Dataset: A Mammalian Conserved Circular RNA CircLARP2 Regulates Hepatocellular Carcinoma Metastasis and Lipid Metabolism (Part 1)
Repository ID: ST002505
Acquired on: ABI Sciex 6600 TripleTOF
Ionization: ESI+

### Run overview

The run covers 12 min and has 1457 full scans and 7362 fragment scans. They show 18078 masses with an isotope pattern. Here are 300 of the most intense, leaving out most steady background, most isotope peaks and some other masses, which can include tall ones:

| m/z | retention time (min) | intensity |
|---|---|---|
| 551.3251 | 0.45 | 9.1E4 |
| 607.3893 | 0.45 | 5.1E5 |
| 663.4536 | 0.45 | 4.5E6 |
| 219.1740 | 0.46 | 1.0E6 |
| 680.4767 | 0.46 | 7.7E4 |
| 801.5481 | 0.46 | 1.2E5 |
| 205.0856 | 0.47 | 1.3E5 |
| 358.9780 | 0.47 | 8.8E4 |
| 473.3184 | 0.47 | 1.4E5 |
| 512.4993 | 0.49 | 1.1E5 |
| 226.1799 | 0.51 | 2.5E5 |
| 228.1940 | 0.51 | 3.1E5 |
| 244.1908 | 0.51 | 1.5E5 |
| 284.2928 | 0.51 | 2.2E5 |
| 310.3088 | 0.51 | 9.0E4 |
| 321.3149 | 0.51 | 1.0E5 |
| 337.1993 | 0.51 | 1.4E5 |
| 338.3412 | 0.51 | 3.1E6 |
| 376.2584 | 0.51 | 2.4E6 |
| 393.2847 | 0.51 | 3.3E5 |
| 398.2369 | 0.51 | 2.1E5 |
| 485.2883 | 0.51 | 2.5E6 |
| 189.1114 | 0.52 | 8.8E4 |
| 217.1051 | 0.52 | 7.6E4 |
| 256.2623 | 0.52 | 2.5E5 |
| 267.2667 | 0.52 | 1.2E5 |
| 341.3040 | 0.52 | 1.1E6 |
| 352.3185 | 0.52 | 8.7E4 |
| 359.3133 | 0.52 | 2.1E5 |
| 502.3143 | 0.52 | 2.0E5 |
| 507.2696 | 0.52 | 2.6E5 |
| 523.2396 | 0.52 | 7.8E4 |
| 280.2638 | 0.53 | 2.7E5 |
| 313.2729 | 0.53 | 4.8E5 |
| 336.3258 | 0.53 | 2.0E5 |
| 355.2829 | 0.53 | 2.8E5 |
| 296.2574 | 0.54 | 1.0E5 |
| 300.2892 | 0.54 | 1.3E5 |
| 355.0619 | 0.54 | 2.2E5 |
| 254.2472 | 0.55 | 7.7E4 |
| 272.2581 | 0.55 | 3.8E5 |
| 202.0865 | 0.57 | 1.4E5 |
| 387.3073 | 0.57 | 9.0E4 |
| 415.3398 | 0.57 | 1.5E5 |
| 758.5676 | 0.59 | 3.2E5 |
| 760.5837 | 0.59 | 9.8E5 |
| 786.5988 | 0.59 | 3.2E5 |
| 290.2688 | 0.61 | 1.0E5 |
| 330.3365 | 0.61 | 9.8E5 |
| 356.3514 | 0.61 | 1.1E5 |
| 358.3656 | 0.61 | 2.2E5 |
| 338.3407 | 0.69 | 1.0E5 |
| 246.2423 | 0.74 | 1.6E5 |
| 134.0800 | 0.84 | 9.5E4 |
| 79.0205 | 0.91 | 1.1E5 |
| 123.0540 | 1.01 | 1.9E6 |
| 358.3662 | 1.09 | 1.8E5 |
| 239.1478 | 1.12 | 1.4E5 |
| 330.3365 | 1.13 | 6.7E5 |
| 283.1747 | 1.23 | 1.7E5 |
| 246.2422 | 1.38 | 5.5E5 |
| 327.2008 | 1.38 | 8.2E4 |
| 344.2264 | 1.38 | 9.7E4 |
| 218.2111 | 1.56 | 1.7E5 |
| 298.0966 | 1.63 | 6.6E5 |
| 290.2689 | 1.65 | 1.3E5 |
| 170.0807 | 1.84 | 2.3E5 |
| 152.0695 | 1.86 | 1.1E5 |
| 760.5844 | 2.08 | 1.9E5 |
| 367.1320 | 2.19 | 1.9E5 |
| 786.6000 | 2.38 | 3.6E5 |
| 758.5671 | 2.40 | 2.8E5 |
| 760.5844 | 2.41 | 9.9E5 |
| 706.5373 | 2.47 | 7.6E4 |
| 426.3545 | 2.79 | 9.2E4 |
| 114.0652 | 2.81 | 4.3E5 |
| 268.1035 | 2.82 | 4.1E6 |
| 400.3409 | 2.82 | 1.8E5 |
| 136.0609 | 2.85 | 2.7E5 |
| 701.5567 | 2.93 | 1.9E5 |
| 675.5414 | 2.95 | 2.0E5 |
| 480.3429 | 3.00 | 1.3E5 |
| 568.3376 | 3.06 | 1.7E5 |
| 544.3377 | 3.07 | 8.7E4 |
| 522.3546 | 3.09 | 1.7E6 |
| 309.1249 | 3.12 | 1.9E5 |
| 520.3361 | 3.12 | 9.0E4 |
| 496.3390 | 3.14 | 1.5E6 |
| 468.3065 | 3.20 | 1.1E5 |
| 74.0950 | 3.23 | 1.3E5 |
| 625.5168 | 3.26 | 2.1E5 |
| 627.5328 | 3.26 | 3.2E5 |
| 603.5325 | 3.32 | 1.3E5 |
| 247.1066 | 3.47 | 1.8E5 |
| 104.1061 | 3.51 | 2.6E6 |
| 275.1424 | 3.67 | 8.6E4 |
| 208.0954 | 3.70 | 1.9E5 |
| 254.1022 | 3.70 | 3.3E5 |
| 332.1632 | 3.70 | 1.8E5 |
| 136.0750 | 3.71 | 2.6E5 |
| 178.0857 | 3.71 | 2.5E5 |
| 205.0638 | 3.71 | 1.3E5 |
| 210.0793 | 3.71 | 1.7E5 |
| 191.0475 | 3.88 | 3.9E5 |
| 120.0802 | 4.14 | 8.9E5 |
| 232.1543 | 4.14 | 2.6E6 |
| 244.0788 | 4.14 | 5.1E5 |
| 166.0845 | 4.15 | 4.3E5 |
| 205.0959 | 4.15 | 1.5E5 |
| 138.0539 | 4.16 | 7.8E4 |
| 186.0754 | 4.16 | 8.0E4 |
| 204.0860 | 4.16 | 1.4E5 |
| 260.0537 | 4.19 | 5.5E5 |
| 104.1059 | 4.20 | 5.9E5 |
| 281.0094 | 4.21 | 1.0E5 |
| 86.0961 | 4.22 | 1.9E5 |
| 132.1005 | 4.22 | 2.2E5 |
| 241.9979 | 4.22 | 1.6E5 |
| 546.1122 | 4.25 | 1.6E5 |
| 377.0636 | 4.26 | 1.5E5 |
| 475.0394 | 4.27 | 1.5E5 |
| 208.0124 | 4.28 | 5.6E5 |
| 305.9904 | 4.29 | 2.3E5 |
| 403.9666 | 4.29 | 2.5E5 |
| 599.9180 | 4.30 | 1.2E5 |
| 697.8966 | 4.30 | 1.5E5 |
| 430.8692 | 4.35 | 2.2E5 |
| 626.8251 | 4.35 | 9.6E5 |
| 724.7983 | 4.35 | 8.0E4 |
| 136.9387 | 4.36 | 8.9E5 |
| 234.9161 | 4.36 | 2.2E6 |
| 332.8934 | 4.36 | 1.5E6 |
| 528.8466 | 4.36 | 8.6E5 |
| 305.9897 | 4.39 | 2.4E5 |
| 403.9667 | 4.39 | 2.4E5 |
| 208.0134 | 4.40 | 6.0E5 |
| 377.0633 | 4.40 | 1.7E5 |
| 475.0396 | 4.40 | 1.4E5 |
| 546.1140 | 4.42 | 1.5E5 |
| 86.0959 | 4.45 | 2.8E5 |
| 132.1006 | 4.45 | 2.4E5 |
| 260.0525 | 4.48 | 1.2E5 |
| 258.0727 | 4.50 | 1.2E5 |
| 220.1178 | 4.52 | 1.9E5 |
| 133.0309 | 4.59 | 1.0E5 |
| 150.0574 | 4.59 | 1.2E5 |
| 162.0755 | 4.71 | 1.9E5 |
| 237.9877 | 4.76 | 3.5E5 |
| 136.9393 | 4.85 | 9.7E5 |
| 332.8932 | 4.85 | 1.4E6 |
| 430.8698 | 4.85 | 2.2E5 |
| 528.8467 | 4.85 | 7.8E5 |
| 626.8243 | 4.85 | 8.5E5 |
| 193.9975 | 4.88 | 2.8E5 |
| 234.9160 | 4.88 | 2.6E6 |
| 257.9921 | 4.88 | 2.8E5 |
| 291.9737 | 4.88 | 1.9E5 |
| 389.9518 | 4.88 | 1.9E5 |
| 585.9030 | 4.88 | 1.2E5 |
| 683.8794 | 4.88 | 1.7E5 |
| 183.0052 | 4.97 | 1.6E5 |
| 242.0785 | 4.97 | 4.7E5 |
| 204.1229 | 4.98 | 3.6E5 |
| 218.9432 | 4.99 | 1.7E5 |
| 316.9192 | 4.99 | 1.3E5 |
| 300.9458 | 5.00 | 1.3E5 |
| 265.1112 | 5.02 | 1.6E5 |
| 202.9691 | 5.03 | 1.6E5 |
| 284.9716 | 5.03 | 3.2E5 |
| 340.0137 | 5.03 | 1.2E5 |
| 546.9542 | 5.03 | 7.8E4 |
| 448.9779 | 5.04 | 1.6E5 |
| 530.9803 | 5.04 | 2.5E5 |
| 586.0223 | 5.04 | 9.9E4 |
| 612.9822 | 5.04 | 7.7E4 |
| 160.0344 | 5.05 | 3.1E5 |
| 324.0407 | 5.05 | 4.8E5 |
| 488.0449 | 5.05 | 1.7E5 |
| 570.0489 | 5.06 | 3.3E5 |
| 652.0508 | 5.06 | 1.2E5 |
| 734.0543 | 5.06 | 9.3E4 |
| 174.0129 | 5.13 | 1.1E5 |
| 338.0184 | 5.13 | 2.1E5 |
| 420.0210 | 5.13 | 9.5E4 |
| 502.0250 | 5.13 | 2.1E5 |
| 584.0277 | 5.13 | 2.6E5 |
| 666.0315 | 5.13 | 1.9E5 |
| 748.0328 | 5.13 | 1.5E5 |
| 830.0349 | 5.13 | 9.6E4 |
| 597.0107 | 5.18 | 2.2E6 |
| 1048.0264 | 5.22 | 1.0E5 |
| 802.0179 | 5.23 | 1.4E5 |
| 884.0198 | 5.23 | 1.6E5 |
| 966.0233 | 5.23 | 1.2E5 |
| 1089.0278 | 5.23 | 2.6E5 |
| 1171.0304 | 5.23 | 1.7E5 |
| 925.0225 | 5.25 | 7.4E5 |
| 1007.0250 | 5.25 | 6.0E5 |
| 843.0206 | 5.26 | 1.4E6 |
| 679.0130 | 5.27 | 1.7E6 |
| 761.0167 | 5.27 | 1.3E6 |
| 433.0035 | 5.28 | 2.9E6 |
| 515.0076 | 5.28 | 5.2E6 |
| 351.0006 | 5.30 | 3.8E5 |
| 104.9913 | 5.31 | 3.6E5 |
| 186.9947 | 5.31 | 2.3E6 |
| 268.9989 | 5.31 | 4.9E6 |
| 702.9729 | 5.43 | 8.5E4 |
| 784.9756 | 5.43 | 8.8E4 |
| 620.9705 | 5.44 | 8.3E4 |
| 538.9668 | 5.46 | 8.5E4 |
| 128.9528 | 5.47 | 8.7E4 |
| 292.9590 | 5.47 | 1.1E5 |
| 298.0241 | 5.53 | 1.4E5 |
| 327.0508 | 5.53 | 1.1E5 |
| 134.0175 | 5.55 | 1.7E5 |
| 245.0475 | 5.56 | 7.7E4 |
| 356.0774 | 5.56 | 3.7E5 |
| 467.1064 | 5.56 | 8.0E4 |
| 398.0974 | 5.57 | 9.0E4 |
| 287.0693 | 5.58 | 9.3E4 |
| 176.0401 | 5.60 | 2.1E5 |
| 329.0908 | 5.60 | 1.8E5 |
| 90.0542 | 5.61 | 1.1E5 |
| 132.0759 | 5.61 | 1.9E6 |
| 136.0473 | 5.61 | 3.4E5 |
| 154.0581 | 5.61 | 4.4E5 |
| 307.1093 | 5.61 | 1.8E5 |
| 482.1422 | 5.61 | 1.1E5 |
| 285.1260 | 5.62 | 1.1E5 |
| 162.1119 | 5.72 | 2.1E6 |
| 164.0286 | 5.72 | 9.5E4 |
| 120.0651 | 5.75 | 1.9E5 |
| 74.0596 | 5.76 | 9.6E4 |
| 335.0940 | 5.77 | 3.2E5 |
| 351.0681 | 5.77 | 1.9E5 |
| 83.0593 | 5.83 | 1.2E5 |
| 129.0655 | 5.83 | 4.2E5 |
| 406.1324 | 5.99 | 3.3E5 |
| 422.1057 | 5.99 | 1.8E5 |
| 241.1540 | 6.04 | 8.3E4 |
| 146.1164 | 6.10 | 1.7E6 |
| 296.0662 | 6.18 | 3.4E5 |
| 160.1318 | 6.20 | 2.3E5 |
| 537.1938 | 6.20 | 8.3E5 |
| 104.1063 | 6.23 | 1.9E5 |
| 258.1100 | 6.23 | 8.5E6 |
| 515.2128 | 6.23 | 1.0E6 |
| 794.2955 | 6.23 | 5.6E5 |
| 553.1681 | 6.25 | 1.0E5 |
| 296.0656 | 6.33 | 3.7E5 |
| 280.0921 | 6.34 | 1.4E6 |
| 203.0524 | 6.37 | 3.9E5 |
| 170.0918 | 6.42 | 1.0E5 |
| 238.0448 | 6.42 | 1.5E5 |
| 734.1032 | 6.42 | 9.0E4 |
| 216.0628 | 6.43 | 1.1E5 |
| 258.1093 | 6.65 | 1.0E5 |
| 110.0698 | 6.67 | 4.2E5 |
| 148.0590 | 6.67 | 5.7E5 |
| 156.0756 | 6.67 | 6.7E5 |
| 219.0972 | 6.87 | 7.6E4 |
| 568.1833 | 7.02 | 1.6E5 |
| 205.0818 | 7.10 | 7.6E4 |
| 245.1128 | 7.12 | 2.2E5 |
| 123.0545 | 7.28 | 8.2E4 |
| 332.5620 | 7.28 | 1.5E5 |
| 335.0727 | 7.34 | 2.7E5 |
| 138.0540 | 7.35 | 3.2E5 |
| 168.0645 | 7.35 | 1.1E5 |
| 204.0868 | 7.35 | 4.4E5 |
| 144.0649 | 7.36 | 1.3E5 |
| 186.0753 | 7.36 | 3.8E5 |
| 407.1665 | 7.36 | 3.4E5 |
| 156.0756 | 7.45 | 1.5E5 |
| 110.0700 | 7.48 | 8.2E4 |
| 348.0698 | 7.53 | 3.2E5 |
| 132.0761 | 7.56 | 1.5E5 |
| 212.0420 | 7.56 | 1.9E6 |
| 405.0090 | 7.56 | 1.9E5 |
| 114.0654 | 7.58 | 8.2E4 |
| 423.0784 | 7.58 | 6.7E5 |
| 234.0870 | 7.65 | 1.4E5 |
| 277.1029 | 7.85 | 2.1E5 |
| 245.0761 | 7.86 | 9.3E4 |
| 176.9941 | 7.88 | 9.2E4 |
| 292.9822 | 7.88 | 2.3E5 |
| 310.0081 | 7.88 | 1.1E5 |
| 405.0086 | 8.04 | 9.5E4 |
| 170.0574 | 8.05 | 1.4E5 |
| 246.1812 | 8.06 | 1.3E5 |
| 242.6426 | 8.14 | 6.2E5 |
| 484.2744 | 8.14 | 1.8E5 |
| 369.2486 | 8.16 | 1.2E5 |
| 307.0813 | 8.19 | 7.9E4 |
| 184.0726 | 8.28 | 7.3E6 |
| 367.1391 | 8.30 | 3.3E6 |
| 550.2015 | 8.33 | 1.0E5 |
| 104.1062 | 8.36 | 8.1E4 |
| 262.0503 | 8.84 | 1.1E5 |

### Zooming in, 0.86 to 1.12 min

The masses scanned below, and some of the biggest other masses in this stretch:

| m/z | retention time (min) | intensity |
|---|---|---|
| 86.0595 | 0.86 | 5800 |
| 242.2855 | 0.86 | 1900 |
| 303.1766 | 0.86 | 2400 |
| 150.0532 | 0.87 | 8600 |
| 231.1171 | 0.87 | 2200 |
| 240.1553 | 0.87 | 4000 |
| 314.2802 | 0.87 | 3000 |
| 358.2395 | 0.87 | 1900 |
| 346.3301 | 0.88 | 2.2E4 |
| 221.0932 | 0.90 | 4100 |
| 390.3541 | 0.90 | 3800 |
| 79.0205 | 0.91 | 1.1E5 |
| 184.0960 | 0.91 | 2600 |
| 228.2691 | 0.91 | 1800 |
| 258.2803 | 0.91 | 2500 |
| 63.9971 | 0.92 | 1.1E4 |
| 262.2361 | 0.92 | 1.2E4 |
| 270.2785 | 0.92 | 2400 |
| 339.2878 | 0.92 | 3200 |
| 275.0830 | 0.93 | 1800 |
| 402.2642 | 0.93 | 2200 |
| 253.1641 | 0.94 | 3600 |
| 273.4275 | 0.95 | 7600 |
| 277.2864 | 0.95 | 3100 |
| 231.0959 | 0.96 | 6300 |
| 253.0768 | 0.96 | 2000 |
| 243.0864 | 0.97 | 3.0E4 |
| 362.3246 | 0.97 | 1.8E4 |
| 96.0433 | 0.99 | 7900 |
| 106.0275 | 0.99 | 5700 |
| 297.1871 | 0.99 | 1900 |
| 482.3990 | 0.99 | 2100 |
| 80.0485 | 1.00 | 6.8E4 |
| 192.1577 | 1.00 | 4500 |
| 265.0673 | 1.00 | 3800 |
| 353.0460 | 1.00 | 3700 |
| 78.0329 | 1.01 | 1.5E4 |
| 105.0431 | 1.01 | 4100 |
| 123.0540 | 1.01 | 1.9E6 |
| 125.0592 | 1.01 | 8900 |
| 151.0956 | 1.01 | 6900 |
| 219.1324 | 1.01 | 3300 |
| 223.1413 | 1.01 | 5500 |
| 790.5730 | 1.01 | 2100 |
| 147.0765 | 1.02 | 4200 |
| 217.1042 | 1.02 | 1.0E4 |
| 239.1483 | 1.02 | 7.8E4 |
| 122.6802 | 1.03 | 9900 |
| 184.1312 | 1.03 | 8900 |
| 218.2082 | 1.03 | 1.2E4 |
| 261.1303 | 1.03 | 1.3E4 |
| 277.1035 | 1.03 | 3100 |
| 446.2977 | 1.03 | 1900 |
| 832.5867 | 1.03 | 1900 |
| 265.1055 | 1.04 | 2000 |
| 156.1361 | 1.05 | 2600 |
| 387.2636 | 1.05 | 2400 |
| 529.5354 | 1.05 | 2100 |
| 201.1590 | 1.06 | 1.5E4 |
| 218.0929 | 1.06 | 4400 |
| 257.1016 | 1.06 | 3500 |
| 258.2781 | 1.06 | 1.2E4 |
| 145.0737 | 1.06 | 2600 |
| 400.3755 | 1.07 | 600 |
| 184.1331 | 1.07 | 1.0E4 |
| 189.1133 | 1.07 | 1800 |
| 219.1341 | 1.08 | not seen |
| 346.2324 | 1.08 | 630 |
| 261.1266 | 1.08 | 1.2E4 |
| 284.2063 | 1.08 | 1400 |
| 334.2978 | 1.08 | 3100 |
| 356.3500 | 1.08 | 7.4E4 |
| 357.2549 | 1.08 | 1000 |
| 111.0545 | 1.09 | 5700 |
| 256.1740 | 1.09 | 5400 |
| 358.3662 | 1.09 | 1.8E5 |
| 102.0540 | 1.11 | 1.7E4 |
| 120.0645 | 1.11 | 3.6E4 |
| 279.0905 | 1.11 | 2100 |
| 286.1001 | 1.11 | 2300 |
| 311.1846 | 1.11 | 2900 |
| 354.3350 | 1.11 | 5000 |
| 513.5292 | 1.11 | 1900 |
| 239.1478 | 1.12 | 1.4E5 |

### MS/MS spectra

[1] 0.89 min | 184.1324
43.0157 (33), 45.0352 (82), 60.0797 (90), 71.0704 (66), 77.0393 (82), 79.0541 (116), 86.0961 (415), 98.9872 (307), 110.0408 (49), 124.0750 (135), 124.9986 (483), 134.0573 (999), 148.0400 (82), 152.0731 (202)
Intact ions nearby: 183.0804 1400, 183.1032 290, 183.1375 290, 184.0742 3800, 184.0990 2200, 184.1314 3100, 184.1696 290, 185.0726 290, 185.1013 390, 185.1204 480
Ion formula probably C10H18NO2+. This scan alone may not settle the call. Much of the strong signal is not assigned to this ion. The spectrum may be mixed.

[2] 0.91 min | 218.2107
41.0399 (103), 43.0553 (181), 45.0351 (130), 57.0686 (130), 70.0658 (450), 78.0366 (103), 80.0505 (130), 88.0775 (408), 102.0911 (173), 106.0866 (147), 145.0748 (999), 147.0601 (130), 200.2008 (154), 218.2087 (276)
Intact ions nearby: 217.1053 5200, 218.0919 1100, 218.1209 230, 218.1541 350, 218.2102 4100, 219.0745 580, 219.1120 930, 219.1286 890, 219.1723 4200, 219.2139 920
Ion C12H28NO2+, likely [M+H]+ of C12H27NO2; structure open. Much of the strong signal is not assigned to this ion.

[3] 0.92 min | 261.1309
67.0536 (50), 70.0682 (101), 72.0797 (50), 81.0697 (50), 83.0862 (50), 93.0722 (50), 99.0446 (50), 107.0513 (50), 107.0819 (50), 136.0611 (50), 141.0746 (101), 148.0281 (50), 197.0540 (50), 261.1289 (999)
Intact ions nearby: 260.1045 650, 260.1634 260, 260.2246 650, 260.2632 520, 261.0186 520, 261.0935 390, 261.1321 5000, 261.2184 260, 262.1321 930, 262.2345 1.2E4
Ion formula C10H22NaO6+; adduct and structure open. Another ion of the same compound would help confirm this.

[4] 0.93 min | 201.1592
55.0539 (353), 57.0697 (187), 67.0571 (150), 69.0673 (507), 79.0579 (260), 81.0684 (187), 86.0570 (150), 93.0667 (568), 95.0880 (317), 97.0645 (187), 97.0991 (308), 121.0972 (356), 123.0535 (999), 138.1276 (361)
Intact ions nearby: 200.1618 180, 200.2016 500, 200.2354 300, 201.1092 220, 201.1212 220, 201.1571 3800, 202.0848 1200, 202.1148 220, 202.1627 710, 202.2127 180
Ion formula probably C10H21N2O2+. Another ion of the same compound would help confirm this. Much of the strong signal is not assigned to this ion.

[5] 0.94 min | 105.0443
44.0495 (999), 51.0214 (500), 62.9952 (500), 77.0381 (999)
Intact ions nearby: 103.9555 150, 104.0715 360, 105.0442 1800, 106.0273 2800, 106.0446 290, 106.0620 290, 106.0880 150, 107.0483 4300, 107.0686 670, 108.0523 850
Ion formula probably C6H5N2+.

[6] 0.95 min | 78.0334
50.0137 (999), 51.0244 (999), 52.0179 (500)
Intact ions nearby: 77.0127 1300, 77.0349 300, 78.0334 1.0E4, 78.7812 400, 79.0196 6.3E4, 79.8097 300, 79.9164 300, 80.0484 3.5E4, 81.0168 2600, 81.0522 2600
Ion formula probably C5H4N+. Possibly formed in the source.
Fragment ions: 51.0244 = C4H3+ | 52.0179 = C3H2N+

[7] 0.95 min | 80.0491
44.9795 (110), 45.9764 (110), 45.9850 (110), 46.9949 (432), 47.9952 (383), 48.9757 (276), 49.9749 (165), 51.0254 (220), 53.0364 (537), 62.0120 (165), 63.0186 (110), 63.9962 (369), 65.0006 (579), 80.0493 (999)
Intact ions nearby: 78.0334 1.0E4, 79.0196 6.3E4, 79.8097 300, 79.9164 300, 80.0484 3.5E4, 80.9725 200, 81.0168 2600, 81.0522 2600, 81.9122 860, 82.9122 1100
Ion formula probably C5H6N+. This spectrum alone may not be enough to confirm it. Much of the strong signal is not assigned to this ion.

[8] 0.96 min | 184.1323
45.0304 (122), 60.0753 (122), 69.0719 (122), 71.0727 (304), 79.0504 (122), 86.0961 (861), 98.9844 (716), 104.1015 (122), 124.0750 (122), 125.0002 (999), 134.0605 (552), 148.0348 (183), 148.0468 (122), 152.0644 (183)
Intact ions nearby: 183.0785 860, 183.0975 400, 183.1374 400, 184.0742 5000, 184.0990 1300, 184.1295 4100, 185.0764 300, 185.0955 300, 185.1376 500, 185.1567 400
Ion formula probably C10H18NO2+. This scan alone may not settle the call. Much of the strong signal is not assigned to this ion. The spectrum may be mixed.

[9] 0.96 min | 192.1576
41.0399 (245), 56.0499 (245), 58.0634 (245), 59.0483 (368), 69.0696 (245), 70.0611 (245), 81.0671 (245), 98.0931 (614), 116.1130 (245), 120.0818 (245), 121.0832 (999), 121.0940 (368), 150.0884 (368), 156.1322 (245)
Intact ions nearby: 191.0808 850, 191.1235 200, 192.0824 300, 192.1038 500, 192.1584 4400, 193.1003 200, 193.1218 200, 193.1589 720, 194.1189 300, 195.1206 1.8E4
Ion formula C9H22NO3+; adduct and structure open. This scan alone may not settle the call. Much of the strong signal is not assigned to this ion.

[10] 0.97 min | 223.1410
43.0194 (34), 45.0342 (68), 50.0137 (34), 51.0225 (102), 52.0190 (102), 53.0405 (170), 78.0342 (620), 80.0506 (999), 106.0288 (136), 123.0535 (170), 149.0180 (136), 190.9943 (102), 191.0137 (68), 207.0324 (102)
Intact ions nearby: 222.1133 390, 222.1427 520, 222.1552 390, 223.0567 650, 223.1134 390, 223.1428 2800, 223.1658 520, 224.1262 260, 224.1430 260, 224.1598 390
Ion C10H20N2NaO2+, likely [M+Na]+ of C10H20N2O2; structure open. Likely class: Fatty Acyls. Another ion of the same compound would help confirm this.
Fragment ions: 45.0342 = C2H5O+ | 51.0225 = C4H3+ | 52.0190 = C3H2N+ | 78.0342 = C5H4N+ | 80.0506 = C5H6N+ | 123.0535 = C4H8N2NaO+

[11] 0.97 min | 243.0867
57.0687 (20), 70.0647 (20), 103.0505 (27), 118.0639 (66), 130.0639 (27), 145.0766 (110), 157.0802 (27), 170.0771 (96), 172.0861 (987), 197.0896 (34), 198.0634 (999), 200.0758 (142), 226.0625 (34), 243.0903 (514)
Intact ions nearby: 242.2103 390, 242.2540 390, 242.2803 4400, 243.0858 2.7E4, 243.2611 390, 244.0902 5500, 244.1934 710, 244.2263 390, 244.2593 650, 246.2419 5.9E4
C12H10N4O2, seen as [M+H]+. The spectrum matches lumichrome, Cc1cc2nc3[nH]c(=O)[nH]c(=O)c3nc2cc1C (MSI level 2). Belongs to Organoheterocyclic compounds / Pteridines and derivatives.
Fragment ions: 118.0639 = C8H8N+ | 130.0639 = C9H8N+ | 145.0766 = C9H9N2+ | 172.0861 = C10H10N3+ | 226.0625 = C12H8N3O2+ | 243.0903 = precursor

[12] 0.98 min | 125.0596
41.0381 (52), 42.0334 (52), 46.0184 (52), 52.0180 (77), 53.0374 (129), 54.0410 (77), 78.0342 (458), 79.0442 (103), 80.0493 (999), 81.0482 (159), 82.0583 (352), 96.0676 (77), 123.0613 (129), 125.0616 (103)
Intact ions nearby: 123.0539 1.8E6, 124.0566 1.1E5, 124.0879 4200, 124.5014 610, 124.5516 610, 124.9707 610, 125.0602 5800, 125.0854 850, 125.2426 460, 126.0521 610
Small ions: 78.0342 C5H4N+, 52.0180 C3H2N+, 41.0381 C3H5+. No confident formula. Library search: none. The spectrum may be mixed.

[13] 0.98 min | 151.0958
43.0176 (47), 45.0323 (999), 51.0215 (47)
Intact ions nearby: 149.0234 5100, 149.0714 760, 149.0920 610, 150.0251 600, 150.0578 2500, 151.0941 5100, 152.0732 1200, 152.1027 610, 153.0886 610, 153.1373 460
Ion formula C6H15O4+; adduct and structure open.
Fragment ions: 43.0176 = C2H3O+ | 45.0323 = C2H5O+ | 51.0215 = C4H3+
Possible structures for C6H14O4 [M+H]+ (probability): Triethylene glycol, OCCOCCOCCO: 0.13 | other: 0.87

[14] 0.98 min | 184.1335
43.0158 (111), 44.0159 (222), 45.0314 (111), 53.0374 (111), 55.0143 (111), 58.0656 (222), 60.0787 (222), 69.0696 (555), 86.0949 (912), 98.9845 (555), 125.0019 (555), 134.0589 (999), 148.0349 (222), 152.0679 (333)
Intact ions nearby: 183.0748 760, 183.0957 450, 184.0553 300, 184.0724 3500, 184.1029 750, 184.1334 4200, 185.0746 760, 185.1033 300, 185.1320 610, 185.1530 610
Ion formula probably C10H18NO2+. Much of the strong signal is not assigned to this ion. The spectrum may be mixed.

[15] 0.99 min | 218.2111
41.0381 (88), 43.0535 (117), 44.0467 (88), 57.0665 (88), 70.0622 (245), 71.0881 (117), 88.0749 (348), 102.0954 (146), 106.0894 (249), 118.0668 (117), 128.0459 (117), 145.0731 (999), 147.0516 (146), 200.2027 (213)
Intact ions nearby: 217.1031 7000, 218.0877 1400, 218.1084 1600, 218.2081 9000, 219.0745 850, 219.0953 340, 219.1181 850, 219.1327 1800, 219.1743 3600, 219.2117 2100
Small ions: 88.0749 C4H10NO+, 43.0535 C3H7+. No confident formula. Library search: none.

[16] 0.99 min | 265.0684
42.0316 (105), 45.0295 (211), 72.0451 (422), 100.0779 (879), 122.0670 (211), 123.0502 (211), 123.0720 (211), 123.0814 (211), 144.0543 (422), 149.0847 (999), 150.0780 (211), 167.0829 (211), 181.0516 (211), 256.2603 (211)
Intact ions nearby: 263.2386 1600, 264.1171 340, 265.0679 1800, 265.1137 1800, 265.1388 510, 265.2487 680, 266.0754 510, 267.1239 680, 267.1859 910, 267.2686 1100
Elutes with scan 11, and the two masses fit one molecule, C12H10N4O2, as [M+H]+ there and [M+Na]+ here. That would make the ion C12H10N4NaO2+.

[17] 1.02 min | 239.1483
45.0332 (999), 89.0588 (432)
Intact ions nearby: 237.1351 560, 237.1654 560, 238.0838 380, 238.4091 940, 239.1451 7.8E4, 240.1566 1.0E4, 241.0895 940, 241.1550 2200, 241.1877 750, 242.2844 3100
[M+H]+ of C10H22O6; best candidate, uncertain: pentaethylene glycol, OCCOCCOCCOCCOCCO. Likely class: Organooxygen compounds.
Fragment ions: 45.0332 = C2H5O+ | 89.0588 = C4H9O2+
Possible structures for C10H22O6 [M+H]+ (probability): pentaethylene glycol, OCCOCCOCCOCCOCCO: 0.66 | other: 0.34

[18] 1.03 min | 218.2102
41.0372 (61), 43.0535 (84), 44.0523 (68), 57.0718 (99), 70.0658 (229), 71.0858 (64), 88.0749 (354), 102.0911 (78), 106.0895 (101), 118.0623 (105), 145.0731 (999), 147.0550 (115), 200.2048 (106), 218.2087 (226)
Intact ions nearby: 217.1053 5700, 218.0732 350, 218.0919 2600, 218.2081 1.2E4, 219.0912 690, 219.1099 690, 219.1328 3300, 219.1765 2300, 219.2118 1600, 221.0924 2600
Ion C12H28NO2+, likely [M+H]+ of C12H27NO2; structure open. Much of the strong signal is not assigned to this ion.

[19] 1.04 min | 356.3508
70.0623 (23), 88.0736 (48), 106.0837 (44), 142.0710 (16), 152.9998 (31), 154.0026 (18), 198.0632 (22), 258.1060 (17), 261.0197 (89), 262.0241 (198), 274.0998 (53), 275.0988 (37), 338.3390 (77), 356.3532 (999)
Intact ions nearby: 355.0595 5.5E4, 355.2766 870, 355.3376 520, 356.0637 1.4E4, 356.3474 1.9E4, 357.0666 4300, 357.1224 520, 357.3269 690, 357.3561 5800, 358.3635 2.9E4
Ion formula probably C22H46NO2+.

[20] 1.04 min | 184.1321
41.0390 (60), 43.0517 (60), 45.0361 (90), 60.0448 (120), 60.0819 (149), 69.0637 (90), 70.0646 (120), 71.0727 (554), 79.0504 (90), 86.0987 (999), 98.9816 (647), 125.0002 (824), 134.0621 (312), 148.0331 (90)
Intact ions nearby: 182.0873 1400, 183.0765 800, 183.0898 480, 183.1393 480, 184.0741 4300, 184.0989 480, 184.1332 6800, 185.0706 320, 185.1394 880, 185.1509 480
Ion C10H18NO2+, likely [M]+ of C10H18NO2; structure open. Much of the strong signal is not assigned to this ion.

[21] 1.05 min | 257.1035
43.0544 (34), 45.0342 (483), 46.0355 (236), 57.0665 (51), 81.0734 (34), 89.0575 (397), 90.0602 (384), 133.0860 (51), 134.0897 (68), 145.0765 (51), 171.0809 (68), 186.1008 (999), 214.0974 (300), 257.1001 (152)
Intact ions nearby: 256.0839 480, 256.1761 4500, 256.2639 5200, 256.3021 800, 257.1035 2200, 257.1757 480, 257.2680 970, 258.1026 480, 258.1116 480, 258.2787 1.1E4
[M+H]+ of C13H12N4O2, probably Lumiflavin, Cc1cc2nc3c(O)nc(=O)nc-3n(C)c2cc1C. Likely class: Pteridines and derivatives.
Fragment ions: 45.0342 = C2H5O+ | 145.0765 = C9H9N2+ | 186.1008 = C11H12N3+ | 214.0974 = C12H12N3O+ | 257.1001 = precursor
Possible structures for C13H12N4O2 [M+H]+ (probability): Lumiflavin, Cc1cc2nc3c(O)nc(=O)nc-3n(C)c2cc1C: 0.71 | other: 0.29

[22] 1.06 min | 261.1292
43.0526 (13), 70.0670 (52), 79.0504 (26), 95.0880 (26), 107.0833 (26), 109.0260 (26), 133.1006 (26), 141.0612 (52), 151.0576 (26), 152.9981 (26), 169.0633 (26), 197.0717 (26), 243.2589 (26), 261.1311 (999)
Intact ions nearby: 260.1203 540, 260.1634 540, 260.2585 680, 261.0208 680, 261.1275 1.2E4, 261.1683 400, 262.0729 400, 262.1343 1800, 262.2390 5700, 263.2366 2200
Small ions: 43.0526 C3H7+. No confident formula. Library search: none.

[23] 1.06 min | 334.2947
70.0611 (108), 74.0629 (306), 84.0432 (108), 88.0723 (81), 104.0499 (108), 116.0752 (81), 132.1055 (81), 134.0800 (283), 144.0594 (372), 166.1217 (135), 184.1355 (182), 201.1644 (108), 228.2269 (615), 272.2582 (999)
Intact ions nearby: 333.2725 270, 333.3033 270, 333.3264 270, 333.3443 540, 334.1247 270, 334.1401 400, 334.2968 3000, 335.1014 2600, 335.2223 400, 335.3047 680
Small ions: 134.0800 C5H12NO3+, 104.0499 C7H6N+. No confident formula. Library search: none.

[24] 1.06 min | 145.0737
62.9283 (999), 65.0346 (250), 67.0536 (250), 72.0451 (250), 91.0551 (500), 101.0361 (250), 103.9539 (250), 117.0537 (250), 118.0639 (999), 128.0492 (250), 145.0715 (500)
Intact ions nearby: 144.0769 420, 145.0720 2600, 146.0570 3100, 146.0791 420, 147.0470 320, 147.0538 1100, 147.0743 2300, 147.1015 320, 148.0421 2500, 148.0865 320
Precursor loses HCN to 118.0639. Small ions: 117.0537 C5H9O3+, 72.0451 C3H6NO+. No confident formula. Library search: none.

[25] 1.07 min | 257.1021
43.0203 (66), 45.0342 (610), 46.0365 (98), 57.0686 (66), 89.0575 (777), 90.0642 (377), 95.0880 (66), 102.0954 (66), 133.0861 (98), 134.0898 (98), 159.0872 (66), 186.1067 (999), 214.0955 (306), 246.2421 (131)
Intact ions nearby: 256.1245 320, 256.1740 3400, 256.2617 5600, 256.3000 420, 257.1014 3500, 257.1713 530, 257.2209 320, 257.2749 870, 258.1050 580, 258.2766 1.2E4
Ion formula C13H13N4O2+; adduct and structure open. Likely class: Pteridines and derivatives.
Fragment ions: 45.0342 = C2H5O+ | 214.0955 = C12H12N3O+

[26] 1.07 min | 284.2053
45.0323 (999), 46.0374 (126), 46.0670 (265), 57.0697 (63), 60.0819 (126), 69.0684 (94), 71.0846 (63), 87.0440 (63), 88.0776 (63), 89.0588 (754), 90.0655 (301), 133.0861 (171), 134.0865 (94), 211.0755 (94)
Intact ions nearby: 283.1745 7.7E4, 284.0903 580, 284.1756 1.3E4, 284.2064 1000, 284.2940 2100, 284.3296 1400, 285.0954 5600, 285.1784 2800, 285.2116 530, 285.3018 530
Small ions: 71.0846 C5H11+, 69.0684 C5H9+, 60.0819 C3H10N+, 57.0697 C4H9+, 45.0323 C2H5O+. No confident formula. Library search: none. The spectrum may be mixed.

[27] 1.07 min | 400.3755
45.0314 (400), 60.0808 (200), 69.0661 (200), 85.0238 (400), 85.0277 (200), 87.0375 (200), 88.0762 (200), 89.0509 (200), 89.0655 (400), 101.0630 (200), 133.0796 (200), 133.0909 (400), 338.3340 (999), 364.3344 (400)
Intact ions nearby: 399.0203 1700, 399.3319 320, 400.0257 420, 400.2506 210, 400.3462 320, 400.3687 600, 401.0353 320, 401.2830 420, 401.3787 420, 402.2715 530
Ion formula probably C24H50NO3+. This scan alone may not settle the call.

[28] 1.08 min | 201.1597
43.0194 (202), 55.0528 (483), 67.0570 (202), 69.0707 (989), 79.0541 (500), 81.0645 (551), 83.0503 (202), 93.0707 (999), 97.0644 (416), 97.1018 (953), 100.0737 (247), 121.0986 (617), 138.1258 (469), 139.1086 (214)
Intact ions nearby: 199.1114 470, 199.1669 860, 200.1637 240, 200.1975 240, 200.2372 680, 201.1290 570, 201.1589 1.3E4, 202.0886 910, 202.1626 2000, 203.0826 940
Ion C10H21N2O2+, likely [M+H]+ of C10H20N2O2; structure open. Likely class: Fatty Acyls.
Fragment ions: 43.0194 = C2H3O+ | 55.0528 = C4H7+ | 69.0707 = C5H9+ | 79.0541 = C6H7+ | 83.0503 = C5H7O+ | 93.0707 = C7H9+ | 97.0644 = C6H9O+ | 97.1018 = C7H13+ | 121.0986 = C4H13N2O2+
Possible structures for C10H20N2O2 [M+H]+ (probability): decanediamide, NC(=O)CCCCCCCCC(N)=O: 0.48 | other: 0.52

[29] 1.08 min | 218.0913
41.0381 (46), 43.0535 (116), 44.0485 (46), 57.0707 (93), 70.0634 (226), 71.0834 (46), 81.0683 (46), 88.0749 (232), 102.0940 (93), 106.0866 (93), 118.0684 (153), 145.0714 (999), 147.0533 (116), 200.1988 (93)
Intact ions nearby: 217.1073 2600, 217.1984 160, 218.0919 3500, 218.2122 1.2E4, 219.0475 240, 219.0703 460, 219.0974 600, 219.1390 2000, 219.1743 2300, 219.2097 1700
Small ions: 106.0866 C4H12NO2+, 88.0749 C4H10NO+, 70.0634 C4H8N+, 57.0707 C4H9+, 43.0535 C3H7+. Often a marker: 70.0634 (proline immonium); isomers are possible. No confident formula. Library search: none. The spectrum may be mixed.

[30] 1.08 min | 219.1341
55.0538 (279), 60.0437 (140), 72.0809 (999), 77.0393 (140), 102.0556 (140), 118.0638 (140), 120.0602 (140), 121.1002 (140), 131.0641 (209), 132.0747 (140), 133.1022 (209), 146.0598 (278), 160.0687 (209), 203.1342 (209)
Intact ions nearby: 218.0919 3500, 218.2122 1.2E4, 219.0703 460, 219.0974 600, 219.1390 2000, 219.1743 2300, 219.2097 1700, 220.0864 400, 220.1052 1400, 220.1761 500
Small ions: 102.0556 C4H8NO2+, 72.0809 C4H10N+, 60.0437 C2H6NO+, 55.0538 C4H7+. No confident formula. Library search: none.

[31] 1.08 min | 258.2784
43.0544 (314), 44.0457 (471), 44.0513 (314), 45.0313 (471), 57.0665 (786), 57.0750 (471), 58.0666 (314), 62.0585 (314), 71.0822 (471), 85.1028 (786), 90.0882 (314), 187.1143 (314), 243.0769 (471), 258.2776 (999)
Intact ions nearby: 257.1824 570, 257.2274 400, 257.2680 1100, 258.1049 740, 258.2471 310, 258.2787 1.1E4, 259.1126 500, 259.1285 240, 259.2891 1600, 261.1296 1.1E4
Ion formula probably C16H36NO+. Much of the strong signal is not assigned to this ion.

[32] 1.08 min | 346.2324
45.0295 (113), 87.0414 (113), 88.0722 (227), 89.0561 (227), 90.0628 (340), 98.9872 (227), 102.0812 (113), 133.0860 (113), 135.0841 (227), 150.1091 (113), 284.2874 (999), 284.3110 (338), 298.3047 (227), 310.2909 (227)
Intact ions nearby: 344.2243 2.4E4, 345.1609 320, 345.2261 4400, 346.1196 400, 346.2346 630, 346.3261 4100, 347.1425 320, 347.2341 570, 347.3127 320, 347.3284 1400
Ion formula probably C14H34NO8+. What was isolated is the M+2 isotope of that ion. The spectrum may be mixed.

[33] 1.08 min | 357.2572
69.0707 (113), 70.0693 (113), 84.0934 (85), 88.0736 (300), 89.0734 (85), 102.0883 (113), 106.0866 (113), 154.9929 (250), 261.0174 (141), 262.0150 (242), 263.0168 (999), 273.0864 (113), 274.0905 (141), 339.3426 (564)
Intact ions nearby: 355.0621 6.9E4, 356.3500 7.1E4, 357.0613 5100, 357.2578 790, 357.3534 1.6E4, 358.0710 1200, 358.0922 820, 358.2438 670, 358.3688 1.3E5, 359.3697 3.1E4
Small ions: 106.0866 C4H12NO2+, 69.0707 C5H9+. No confident formula. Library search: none. The spectrum may be mixed.

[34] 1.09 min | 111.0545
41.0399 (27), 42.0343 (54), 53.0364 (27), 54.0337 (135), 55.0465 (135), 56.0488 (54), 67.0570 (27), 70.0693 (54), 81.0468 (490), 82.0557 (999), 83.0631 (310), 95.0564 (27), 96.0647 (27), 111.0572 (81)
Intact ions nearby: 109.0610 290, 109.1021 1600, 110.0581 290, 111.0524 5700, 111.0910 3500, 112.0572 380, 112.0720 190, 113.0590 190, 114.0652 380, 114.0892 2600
Small ions: 54.0337 C3H4N+, 42.0343 C2H4N+. No confident formula. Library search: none.

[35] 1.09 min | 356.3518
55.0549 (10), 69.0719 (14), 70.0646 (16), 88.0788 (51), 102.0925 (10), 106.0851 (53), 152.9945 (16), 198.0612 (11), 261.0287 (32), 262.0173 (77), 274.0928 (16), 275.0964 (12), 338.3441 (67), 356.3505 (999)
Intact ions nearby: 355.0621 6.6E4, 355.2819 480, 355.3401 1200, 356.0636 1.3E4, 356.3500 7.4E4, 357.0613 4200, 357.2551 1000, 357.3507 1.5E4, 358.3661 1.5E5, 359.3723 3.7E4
Ion formula C22H46NO2+; adduct and structure open. This scan alone may not settle the call.

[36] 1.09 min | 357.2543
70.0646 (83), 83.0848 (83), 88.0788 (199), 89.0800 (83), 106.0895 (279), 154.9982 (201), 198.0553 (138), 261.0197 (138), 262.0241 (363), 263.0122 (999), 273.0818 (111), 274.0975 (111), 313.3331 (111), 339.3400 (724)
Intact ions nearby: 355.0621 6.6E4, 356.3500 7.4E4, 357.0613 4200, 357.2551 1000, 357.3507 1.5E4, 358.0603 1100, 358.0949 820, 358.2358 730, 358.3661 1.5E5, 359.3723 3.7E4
Small ions: 83.0848 C6H11+, 70.0646 C4H8N+. No confident formula. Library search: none. The spectrum may be mixed.

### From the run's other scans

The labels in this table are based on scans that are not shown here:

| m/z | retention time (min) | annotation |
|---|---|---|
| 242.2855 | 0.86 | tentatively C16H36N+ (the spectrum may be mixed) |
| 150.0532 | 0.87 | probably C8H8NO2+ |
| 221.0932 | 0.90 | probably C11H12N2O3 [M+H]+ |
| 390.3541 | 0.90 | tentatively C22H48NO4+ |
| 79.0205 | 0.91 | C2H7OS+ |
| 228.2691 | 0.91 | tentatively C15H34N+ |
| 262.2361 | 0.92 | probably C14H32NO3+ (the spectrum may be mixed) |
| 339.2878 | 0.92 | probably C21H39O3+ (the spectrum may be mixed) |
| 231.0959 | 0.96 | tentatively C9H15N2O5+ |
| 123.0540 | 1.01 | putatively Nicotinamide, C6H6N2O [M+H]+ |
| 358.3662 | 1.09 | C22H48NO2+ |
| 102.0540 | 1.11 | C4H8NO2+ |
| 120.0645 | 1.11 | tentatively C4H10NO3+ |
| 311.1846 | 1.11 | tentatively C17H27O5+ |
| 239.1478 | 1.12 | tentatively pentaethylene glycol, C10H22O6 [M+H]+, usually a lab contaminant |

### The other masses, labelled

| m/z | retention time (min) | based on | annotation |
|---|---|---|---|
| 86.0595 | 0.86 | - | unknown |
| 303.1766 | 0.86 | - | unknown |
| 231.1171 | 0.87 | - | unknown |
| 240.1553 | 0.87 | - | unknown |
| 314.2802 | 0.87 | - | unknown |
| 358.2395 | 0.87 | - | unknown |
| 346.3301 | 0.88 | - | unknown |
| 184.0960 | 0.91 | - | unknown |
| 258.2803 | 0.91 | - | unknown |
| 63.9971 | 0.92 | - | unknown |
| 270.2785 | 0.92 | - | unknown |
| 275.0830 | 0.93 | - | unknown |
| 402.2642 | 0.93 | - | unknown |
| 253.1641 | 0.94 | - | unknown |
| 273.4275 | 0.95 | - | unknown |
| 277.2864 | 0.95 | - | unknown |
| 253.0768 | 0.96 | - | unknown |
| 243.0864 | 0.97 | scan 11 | putatively lumichrome, C12H10N4O2 [M+H]+ |
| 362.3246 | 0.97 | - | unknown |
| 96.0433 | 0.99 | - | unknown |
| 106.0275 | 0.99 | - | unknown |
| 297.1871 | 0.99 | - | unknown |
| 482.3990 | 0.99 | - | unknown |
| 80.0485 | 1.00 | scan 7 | tentatively C5H6N+ (the spectrum may be mixed) |
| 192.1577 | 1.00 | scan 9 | probably C9H22NO3+ (the spectrum may be mixed) |
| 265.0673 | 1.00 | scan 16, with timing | probably [M+Na]+ of the molecule that gives 243.0864 (putatively lumichrome) |
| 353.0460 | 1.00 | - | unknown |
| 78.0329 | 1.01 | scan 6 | tentatively C5H4N+ |
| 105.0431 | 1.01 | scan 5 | tentatively C6H5N2+ |
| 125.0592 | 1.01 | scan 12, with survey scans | probably an isotope peak of 123.0540 |
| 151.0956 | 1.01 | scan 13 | C6H15O4+ |
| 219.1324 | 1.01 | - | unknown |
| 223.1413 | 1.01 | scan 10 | probably C10H20N2O2 [M+Na]+ |
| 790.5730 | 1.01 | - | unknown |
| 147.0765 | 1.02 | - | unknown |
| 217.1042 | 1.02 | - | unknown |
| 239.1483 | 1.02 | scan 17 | tentatively pentaethylene glycol, C10H22O6 [M+H]+, usually a lab contaminant |
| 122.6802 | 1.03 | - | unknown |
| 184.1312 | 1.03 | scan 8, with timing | probably [M+H-NH3]+ of the molecule that gives 201.1590 (C10H20N2O2) |
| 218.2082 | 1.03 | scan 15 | unknown |
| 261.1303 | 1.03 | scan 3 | probably C10H22NaO6+, which with 277.1035 fits [M+Na]+ of C10H22O6 |
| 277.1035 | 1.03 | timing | probably [M+K]+ of the molecule that gives 261.1303 (C10H22O6) |
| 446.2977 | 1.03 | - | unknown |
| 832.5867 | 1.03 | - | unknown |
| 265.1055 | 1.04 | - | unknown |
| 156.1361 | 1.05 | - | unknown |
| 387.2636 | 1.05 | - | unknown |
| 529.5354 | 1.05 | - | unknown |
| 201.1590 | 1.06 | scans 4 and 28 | probably C10H20N2O2 [M+H]+ |
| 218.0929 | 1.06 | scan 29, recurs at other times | unknown (perhaps background, or a peak's tail) |
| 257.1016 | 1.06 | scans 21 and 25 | likely Lumiflavin, C13H12N4O2 [M+H]+ |
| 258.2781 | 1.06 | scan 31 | tentatively C16H36NO+ (the spectrum may be mixed) |
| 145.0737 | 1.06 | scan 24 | unknown |
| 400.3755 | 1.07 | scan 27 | tentatively C24H50NO3+ |
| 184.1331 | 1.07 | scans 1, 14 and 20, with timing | probably [M+H-NH3]+ of the molecule that gives 201.1590 (C10H20N2O2) |
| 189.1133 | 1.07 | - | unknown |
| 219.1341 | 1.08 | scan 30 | unknown |
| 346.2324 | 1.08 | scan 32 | perhaps an isotope peak of C14H34NO8+ |
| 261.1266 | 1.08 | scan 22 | unknown |
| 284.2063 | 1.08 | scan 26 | unknown |
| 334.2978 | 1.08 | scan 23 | unknown |
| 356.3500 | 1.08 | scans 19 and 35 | tentatively C22H46NO2+ |
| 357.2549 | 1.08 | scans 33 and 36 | unknown |
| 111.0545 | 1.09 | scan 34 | unknown |
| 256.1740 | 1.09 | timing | probably [M+NH4]+ of the molecule that gives 239.1478 (tentatively pentaethylene glycol), usually a lab contaminant |
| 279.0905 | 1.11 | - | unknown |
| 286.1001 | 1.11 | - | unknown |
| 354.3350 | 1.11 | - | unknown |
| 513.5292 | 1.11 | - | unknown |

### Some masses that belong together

- At 0.97 min, 2 masses probably come from one molecule, putatively lumichrome (C12H10N4O2): 243.0864 [M+H]+ and 265.0673 [M+Na]+.
- At 1.03 min, 2 masses probably come from one molecule, C10H22O6: 261.1303 [M+Na]+ and 277.1035 [M+K]+.
- At 1.06 min, 3 masses probably come from one molecule, C10H20N2O2: 201.1590 [M+H]+, 184.1312 [M+H-NH3]+ and 184.1331 [M+H-NH3]+.
- At 1.12 min, 2 masses probably come from one molecule, tentatively pentaethylene glycol (C10H22O6), usually a lab contaminant: 239.1478 [M+H]+ and 256.1740 [M+NH4]+.